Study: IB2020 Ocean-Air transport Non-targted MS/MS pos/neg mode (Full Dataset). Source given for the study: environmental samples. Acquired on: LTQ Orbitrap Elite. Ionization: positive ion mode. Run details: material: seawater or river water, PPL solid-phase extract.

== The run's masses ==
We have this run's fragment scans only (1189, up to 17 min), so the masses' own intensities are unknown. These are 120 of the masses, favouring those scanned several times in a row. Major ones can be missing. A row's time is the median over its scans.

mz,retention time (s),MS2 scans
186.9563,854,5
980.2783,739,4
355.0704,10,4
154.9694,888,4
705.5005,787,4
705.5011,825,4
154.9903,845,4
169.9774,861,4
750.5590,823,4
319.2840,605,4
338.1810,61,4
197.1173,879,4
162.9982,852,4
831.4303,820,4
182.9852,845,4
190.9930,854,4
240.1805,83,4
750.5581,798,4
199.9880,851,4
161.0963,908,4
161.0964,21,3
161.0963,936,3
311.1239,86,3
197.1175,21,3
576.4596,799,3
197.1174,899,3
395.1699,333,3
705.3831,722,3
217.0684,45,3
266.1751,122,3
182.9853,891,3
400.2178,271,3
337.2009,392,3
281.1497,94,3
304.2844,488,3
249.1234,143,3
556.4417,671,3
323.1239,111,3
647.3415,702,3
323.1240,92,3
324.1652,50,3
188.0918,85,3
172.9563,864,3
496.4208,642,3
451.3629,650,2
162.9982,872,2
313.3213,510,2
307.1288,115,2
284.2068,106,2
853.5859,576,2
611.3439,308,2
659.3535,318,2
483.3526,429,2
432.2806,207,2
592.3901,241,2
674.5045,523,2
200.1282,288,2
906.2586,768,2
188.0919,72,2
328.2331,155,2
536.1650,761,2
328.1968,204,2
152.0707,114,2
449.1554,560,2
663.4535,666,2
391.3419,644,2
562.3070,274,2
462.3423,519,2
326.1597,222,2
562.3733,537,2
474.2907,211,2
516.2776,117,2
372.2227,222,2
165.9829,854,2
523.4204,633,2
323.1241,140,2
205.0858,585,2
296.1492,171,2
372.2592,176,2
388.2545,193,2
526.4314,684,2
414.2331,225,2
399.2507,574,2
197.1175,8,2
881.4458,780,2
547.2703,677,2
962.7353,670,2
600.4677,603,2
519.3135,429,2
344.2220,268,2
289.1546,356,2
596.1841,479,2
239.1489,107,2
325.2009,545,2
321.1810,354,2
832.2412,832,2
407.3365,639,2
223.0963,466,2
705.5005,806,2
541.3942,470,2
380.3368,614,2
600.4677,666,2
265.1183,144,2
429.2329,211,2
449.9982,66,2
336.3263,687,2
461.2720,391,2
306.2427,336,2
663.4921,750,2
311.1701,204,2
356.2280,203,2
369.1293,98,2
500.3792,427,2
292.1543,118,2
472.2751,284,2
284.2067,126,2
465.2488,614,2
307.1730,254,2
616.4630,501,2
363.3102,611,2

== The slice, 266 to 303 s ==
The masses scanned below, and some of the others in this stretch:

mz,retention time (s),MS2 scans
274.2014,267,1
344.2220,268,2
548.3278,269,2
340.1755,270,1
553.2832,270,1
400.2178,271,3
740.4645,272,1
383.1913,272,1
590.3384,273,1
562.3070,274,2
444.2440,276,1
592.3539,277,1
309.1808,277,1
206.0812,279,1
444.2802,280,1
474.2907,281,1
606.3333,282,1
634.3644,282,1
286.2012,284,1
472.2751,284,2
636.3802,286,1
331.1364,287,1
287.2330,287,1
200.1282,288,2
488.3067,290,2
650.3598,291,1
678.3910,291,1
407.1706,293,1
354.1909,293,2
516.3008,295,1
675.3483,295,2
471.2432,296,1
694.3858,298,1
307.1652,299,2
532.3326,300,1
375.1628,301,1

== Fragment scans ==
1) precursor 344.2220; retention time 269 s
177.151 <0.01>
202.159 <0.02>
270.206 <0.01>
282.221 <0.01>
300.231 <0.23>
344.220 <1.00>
Ion C21H30NO3+, likely [M+H]+ of C21H29NO3; structure open. (p = 0.70). Likely class: Pyridines and derivatives.
Fragment ions:
  202.159 = C14H20N+ (C7H10O3 lost)
  300.231 = C20H30NO+ (CO2 lost)
  344.220 = precursor

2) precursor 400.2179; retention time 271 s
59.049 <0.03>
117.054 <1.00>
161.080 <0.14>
Ion C16H34NO10+, likely [M+NH4]+ of C16H30O10; structure open. (p = 0.98). Likely class: Carboxylic acids and derivatives.
Possible structures for C16H30O10 [M+NH4]+ (probability):
  COC(=O)COCCOCCOCCOCCOCCOCC(=O)OC 0.47
  O=C(O)CCOCCOCCOCCOCCOCCOCCC(=O)O 0.04
  not listed 0.49
Fragment ions:
  117.054 = C5H9O3+
  161.080 = C7H13O4+

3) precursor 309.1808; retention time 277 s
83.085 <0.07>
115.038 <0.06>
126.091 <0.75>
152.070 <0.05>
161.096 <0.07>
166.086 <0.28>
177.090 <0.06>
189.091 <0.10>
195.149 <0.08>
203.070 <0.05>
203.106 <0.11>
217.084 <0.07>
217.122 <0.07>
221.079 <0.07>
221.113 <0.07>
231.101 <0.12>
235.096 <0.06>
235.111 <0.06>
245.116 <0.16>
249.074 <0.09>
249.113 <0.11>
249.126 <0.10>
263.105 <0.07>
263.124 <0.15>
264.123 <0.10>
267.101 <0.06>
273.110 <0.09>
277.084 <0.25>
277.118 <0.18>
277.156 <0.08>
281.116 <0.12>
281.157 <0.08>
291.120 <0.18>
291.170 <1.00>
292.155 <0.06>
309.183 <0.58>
Precursor loses H2O to 291.170, C2H7N to 264.123. Tentative formulas, best first: C16H25N2O4+ 0.94. If right, neutral C16H24N2O4, [M+H]+. If C16H25N2O4+: fragment formulas: 291.170 C16H23N2O3+, 245.116 C15H17O3+, 235.096 C13H15O4+, 231.101 C14H15O3+, 221.079 C12H13O4+, 217.122 C14H17O2+, 203.106 C13H15O2+, 195.149 C11H19N2O+, 189.091 C12H13O2+, 177.090 C11H13O2+, 166.086 C9H12NO2+, 161.096 C11H13O+, 152.070 C8H10NO2+, 126.091 C7H12NO+, 115.038 C5H7O3+, 83.085 C6H11+. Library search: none.

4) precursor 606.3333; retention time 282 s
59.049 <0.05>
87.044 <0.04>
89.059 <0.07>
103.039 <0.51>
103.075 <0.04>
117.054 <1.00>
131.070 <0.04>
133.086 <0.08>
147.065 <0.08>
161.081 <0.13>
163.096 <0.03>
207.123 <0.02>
[M+NH4]+ of C25H48O15, probably COC(=O)COCCOCCOCCOCCOCCOCCOCCOCCOCCOCCOCC(=O)O. (p = 0.71).
Possible structures for C25H48O15 [M+NH4]+ (probability):
  COC(=O)COCCOCCOCCOCCOCCOCCOCCOCCOCCOCCOCC(=O)O 0.71
  not listed 0.29
Fragment ions:
  59.049 = C3H7O+
  87.044 = C4H7O2+
  89.059 = C4H9O2+
  103.039 = C4H7O3+
  117.054 = C5H9O3+ from *CCOCC(=O)OC
  133.086 = C6H13O3+
  147.065 = C6H11O4+
  161.081 = C7H13O4+ from *CCOCCOCC(=O)OC

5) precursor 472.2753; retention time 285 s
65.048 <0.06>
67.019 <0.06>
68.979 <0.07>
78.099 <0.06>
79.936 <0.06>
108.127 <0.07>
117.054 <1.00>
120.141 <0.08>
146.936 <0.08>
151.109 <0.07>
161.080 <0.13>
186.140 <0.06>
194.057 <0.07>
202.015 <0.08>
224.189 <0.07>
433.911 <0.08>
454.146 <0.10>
Ion C20H42NO11+, likely [M+NH4]+ of C20H38O11; structure open. A better scan would help confirm this. (p = 0.86).
Possible structures for C20H38O11 [M+NH4]+ (probability):
  CCOC(=O)CCOCCOCCOCCOCCOCCOCCOCC(=O)OC 0.11
  COC(=O)COCCOCCOCCOCCOCCOCCOCCOCC(C)=O (in silico) 0.04
  COC(=O)CCCOCCOCCOCCOCCOCCOCCOCC(=O)OC (in silico) 0.03
  not listed 0.82
Fragment ions:
  67.019 = C4H3O+
  117.054 = C5H9O3+
  161.080 = C7H13O4+

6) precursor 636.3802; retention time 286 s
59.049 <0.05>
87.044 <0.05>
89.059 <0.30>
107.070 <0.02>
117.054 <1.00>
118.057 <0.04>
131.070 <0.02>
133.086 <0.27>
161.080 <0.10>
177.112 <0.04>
[M+NH4]+ of C27H54O15, probably COC(=O)COCCOCCOCCOCCOCCOCCOCCOCCOCCOCCOCCOCCO. (p = 0.74). Likely class: Carboxylic acids and derivatives.
Possible structures for C27H54O15 [M+NH4]+ (probability):
  COC(=O)COCCOCCOCCOCCOCCOCCOCCOCCOCCOCCOCCOCCO 0.74
  O=C(O)CCOCCOCCOCCOCCOCCOCCOCCOCCOCCOCCOCCOCCO 0.06
  not listed 0.20
Fragment ions:
  59.049 = C3H7O+
  87.044 = C4H7O2+
  89.059 = C4H9O2+ from *CCOCCO
  117.054 = C5H9O3+
  133.086 = C6H13O3+ from *CCOCCOCCO
  161.080 = C7H13O4+

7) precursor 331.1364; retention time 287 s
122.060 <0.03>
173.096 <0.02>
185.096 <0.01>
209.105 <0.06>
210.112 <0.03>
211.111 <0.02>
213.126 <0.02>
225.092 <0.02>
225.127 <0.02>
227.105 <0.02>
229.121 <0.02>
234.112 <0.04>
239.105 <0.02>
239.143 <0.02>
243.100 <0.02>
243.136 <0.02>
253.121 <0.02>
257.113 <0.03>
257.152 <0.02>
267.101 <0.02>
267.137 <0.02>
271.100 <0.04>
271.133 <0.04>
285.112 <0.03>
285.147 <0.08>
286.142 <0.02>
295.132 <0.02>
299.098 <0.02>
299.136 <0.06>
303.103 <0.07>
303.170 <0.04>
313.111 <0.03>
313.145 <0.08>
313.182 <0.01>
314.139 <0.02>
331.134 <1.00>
Likely calcium adduct ion: CaC13H27N2O3S+. (p = 0.54)

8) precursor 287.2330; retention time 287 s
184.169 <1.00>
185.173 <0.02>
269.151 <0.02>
Ion formula probably C15H31N2O3+. (p = 0.67). Likely class: Carboxylic acids and derivatives.
Possible structures for C15H30N2O3 [M+H]+ (probability):
  carboxymethyl-dimethyl-[3-(octanoylamino)propyl]azanium, CCCCCCCC(=O)NCCC[N+](C)(C)CC(=O)[O-] 0.49
  not listed 0.51
Fragment ions:
  184.169 = C11H22NO+ (C4H9NO2 lost)

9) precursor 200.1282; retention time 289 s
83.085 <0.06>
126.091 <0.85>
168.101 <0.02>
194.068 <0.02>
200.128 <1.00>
Ion formula C10H18NO3+; adduct and structure open. (p = 1.00).
Fragment ions:
  83.085 = C6H11+ (C4H7NO3 lost)
  126.091 = C7H12NO+ (C3H6O2 lost)
  200.128 = precursor

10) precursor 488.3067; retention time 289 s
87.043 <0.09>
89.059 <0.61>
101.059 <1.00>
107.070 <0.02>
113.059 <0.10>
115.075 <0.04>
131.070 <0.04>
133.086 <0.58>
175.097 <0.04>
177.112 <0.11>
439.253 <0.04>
Ion C21H46NO11+, likely [M+NH4]+ of C21H42O11; structure open. (p = 0.97).
Fragment ions:
  87.043 = C4H7O2+
  89.059 = C4H9O2+
  101.059 = C5H9O2+
  113.059 = C6H9O2+
  131.070 = C6H11O3+
  133.086 = C6H13O3+
  177.112 = C8H17O4+
  439.253 = C20H39O10+

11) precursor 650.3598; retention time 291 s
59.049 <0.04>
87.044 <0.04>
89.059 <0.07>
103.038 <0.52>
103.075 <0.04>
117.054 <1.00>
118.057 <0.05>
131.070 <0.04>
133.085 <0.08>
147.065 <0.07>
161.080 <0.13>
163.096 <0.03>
[M+NH4]+ of C27H52O16, probably COC(=O)COCCOCCOCCOCCOCCOCCOCCOCCOCCOCCOCCOCC(=O)O. (p = 0.71). Likely class: Carboxylic acids and derivatives.
Possible structures for C27H52O16 [M+NH4]+ (probability):
  COC(=O)COCCOCCOCCOCCOCCOCCOCCOCCOCCOCCOCCOCC(=O)O 0.71
  not listed 0.29
Fragment ions:
  59.049 = C3H7O+
  89.059 = C4H9O2+
  103.038 = C4H7O3+
  117.054 = C5H9O3+ from *CCOCC(=O)OC
  133.085 = C6H13O3+
  147.065 = C6H11O4+
  161.080 = C7H13O4+ from *CCOCCOCC(=O)OC

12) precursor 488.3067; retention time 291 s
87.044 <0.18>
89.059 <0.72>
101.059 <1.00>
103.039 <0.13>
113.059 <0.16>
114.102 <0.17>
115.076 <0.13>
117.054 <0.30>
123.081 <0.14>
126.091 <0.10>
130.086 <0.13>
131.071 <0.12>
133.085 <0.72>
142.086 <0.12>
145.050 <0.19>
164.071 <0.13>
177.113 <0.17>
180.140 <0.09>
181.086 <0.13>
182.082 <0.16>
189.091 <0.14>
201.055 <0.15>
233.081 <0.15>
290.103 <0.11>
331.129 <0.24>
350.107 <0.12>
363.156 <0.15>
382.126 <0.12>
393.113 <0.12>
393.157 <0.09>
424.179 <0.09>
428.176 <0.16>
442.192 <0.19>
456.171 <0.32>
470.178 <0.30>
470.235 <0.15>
Ion formula probably C21H46NO11+. A better scan would help confirm this. (p = 0.69).
Fragment ions:
  87.044 = C4H7O2+
  89.059 = C4H9O2+
  101.059 = C5H9O2+
  103.039 = C4H7O3+
  113.059 = C6H9O2+
  115.076 = C6H11O2+
  117.054 = C5H9O3+
  123.081 = C8H11O+
  126.091 = C7H12NO+
  130.086 = C6H12NO2+
  133.085 = C6H13O3+
  142.086 = C7H12NO2+
  181.086 = C10H13O3+
  182.082 = C9H12NO3+
  189.091 = C12H13O2+
  201.055 = C12H9O3+

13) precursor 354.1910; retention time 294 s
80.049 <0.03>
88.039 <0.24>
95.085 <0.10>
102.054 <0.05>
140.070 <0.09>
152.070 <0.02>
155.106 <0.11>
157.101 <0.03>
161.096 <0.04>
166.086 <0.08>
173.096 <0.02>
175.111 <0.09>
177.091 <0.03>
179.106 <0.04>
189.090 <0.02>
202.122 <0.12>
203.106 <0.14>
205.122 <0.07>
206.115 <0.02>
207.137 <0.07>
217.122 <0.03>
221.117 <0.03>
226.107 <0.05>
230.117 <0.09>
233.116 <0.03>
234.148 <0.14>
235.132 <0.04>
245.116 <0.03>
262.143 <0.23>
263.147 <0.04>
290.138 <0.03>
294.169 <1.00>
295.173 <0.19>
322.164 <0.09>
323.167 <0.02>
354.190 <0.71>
Ion C18H28NO6+, likely [M+H]+ of C18H27NO6; structure open. (p = 0.95).
Possible structures for C18H27NO6 [M+H]+ (probability):
  COC(=O)CC1C(C(C)=CC=CC(C)C(=O)OC)CNC1C(=O)OC (in silico) 0.14
  not listed 0.86
Fragment ions:
  88.039 = C3H6NO2+
  95.085 = C7H11+
  102.054 = C4H8NO2+
  140.070 = C7H10NO2+
  155.106 = C9H15O2+ (C9H13NO4 lost)
  161.096 = C11H13O+ (C7H15NO5 lost)
  166.086 = C9H12NO2+ (C9H16O4 lost)
  175.111 = C12H15O+ (C6H13NO5 lost)
  179.106 = C11H15O2+ (C7H13NO4 lost)
  202.122 = C13H16NO+ (C5H12O5 lost)
  203.106 = C13H15O2+ (C5H13NO4 lost)
  205.122 = C13H17O2+ (C5H11NO4 lost)
  207.137 = C13H19O2+ (C5H9NO4 lost)
  226.107 = C11H16NO4+ (C7H12O2 lost)
  234.148 = C14H20NO2+ (C4H8O4 lost)
  262.143 = C15H20NO3+ (C3H8O3 lost)
  294.169 = C16H24NO4+ (C2H4O2 lost)
  322.164 = C17H24NO5+ (CH4O lost)
  354.190 = precursor

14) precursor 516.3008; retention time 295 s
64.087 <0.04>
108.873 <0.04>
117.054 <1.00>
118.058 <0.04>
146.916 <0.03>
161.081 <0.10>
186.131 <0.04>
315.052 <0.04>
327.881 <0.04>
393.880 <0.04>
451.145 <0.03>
Ion C22H46NO12+, likely [M+NH4]+ of C22H42O12; structure open. A better scan would help confirm this. (p = 0.91).
Possible structures for C22H42O12 [M+NH4]+ (probability):
  CCOC(=O)CCOCCOCCOCCOCCOCCOCCOCCOCC(=O)OC 0.06
  COC(=O)COCCOCCOCCOCCOCCOCCOCCOCCOCC(C)=O (in silico) 0.05
  COC(=O)CCCOCCOCCOCCOCCOCCOCCOCCOCC(=O)OC (in silico) 0.03
  not listed 0.86
Fragment ions:
  117.054 = C5H9O3+

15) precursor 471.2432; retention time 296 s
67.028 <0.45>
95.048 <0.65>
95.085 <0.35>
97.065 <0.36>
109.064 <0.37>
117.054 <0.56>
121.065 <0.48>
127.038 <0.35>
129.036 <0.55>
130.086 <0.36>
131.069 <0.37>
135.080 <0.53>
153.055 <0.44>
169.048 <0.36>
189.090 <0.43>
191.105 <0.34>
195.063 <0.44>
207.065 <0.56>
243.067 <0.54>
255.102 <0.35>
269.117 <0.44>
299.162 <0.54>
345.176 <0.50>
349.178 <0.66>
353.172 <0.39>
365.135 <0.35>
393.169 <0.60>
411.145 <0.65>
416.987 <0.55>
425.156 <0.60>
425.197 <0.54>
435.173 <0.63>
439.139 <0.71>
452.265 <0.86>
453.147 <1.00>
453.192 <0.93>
Ion formula probably C20H39O12+. A better scan would help confirm this.

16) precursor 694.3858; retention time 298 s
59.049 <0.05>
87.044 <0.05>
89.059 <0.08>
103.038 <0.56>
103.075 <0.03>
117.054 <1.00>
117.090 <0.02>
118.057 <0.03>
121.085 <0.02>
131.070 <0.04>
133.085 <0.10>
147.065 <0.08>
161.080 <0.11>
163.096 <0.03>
[M+NH4]+ of C29H56O17; best candidate, uncertain: COC(=O)COCCOCCOCCOCCOCCOCCOCCOCCOCCOCCOCCOCCOCC(=O)O. (p = 0.62). Likely class: Carboxylic acids and derivatives.
Possible structures for C29H56O17 [M+NH4]+ (probability):
  COC(=O)COCCOCCOCCOCCOCCOCCOCCOCCOCCOCCOCCOCCOCC(=O)O 0.62
  not listed 0.38
Fragment ions:
  59.049 = C3H7O+
  87.044 = C4H7O2+
  89.059 = C4H9O2+
  103.038 = C4H7O3+
  117.054 = C5H9O3+
  133.085 = C6H13O3+
  147.065 = C6H11O4+
  161.080 = C7H13O4+

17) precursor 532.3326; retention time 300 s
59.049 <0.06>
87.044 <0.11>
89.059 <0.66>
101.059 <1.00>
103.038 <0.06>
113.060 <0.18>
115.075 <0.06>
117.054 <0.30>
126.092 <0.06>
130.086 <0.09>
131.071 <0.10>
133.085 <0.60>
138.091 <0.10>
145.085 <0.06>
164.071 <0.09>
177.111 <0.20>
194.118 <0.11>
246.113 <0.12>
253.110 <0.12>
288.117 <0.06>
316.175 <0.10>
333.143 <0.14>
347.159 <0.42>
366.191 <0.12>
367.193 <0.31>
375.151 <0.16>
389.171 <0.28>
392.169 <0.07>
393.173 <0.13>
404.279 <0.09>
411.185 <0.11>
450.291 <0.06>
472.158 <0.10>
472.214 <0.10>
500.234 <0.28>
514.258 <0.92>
[M+NH4]+ of C23H46O12; best candidate, uncertain: CCOC(=O)CCOCCOCCOCCOCCOCCOCCOCCOCCOCCO.

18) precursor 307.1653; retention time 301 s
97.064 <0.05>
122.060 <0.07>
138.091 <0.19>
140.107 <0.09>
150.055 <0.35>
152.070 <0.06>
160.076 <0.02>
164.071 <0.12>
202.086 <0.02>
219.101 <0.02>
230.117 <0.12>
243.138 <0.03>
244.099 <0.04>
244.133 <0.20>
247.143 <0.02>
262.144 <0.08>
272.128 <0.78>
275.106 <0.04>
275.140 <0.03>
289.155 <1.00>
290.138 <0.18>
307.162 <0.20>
Ion formula C16H23N2O4+; adduct and structure open. (p = 0.98).
Fragment ions:
  97.064 = C6H9O+
  122.060 = C7H8NO+ (C9H15NO3 lost)
  138.091 = C8H12NO+ (C8H11NO3 lost)
  140.107 = C8H14NO+ (C8H9NO3 lost)
  150.055 = C8H8NO2+ (C8H15NO2 lost)
  152.070 = C8H10NO2+ (C8H13NO2 lost)
  164.071 = C9H10NO2+ (C7H13NO2 lost)
  230.117 = C14H16NO2+ (C2H7NO2 lost)
  244.133 = C15H18NO2+ (CH5NO2 lost)
  262.144 = C15H20NO3+ (CH3NO lost)
  272.128 = C16H18NO3+ (H2O + NH3 lost)
  289.155 = C16H21N2O3+ (H2O lost)
  290.138 = C16H20NO4+ (NH3 lost)
  307.162 = precursor

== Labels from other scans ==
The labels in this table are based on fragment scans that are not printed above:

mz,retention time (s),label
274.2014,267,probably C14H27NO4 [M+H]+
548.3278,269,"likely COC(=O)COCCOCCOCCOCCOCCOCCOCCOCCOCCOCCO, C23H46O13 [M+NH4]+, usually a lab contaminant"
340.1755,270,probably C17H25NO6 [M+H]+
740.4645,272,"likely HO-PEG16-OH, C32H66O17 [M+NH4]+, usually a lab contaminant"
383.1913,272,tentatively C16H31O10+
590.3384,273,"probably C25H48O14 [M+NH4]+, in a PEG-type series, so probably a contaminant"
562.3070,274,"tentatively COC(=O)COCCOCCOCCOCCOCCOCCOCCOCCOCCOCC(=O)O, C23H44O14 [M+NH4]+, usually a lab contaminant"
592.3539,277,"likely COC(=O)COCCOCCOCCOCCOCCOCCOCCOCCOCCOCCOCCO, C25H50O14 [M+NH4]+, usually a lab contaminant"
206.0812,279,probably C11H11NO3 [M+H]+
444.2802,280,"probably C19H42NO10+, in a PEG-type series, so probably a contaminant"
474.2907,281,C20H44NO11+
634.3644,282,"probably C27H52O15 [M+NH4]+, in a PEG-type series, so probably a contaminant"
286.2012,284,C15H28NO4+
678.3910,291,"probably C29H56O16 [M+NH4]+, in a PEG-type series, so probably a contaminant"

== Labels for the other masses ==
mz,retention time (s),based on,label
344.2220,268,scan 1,probably C21H29NO3 [M+H]+
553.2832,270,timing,"probably [M+Na]+ of the molecule that gives 548.3278 (likely COC(=O)COCCOCCOCCOCCOCCOCCOCCOCCOCCOCCO), usually a lab contaminant"
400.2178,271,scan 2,probably C16H30O10 [M+NH4]+
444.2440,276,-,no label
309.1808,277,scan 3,no label
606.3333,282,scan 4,"likely COC(=O)COCCOCCOCCOCCOCCOCCOCCOCCOCCOCCOCC(=O)O, C25H48O15 [M+NH4]+, usually a lab contaminant"
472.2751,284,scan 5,probably C20H38O11 [M+NH4]+
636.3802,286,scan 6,"likely COC(=O)COCCOCCOCCOCCOCCOCCOCCOCCOCCOCCOCCOCCO, C27H54O15 [M+NH4]+, usually a lab contaminant"
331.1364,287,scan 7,probably a calcium adduct ion
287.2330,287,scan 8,tentatively C15H31N2O3+
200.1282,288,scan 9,C10H18NO3+
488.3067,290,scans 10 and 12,"probably C21H42O11 [M+NH4]+, in a PEG-type series, so probably a contaminant"
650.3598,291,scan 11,"likely COC(=O)COCCOCCOCCOCCOCCOCCOCCOCCOCCOCCOCCOCC(=O)O, C27H52O16 [M+NH4]+, usually a lab contaminant"
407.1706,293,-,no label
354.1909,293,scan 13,probably C18H27NO6 [M+H]+
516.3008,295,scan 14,probably C22H42O12 [M+NH4]+
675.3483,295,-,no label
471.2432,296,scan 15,tentatively C20H39O12+
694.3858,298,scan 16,"tentatively COC(=O)COCCOCCOCCOCCOCCOCCOCCOCCOCCOCCOCCOCCOCC(=O)O, C29H56O17 [M+NH4]+, usually a lab contaminant"
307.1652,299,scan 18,C16H23N2O4+
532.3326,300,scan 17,"tentatively CCOC(=O)CCOCCOCCOCCOCCOCCOCCOCCOCCOCCO, C23H46O12 [M+NH4]+, usually a lab contaminant"
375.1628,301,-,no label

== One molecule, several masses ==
- At 269 s, 2 masses probably come from one molecule, likely COC(=O)COCCOCCOCCOCCOCCOCCOCCOCCOCCOCCO (C23H46O13), usually a lab contaminant: 548.3278 [M+NH4]+ and 553.2832 [M+Na]+.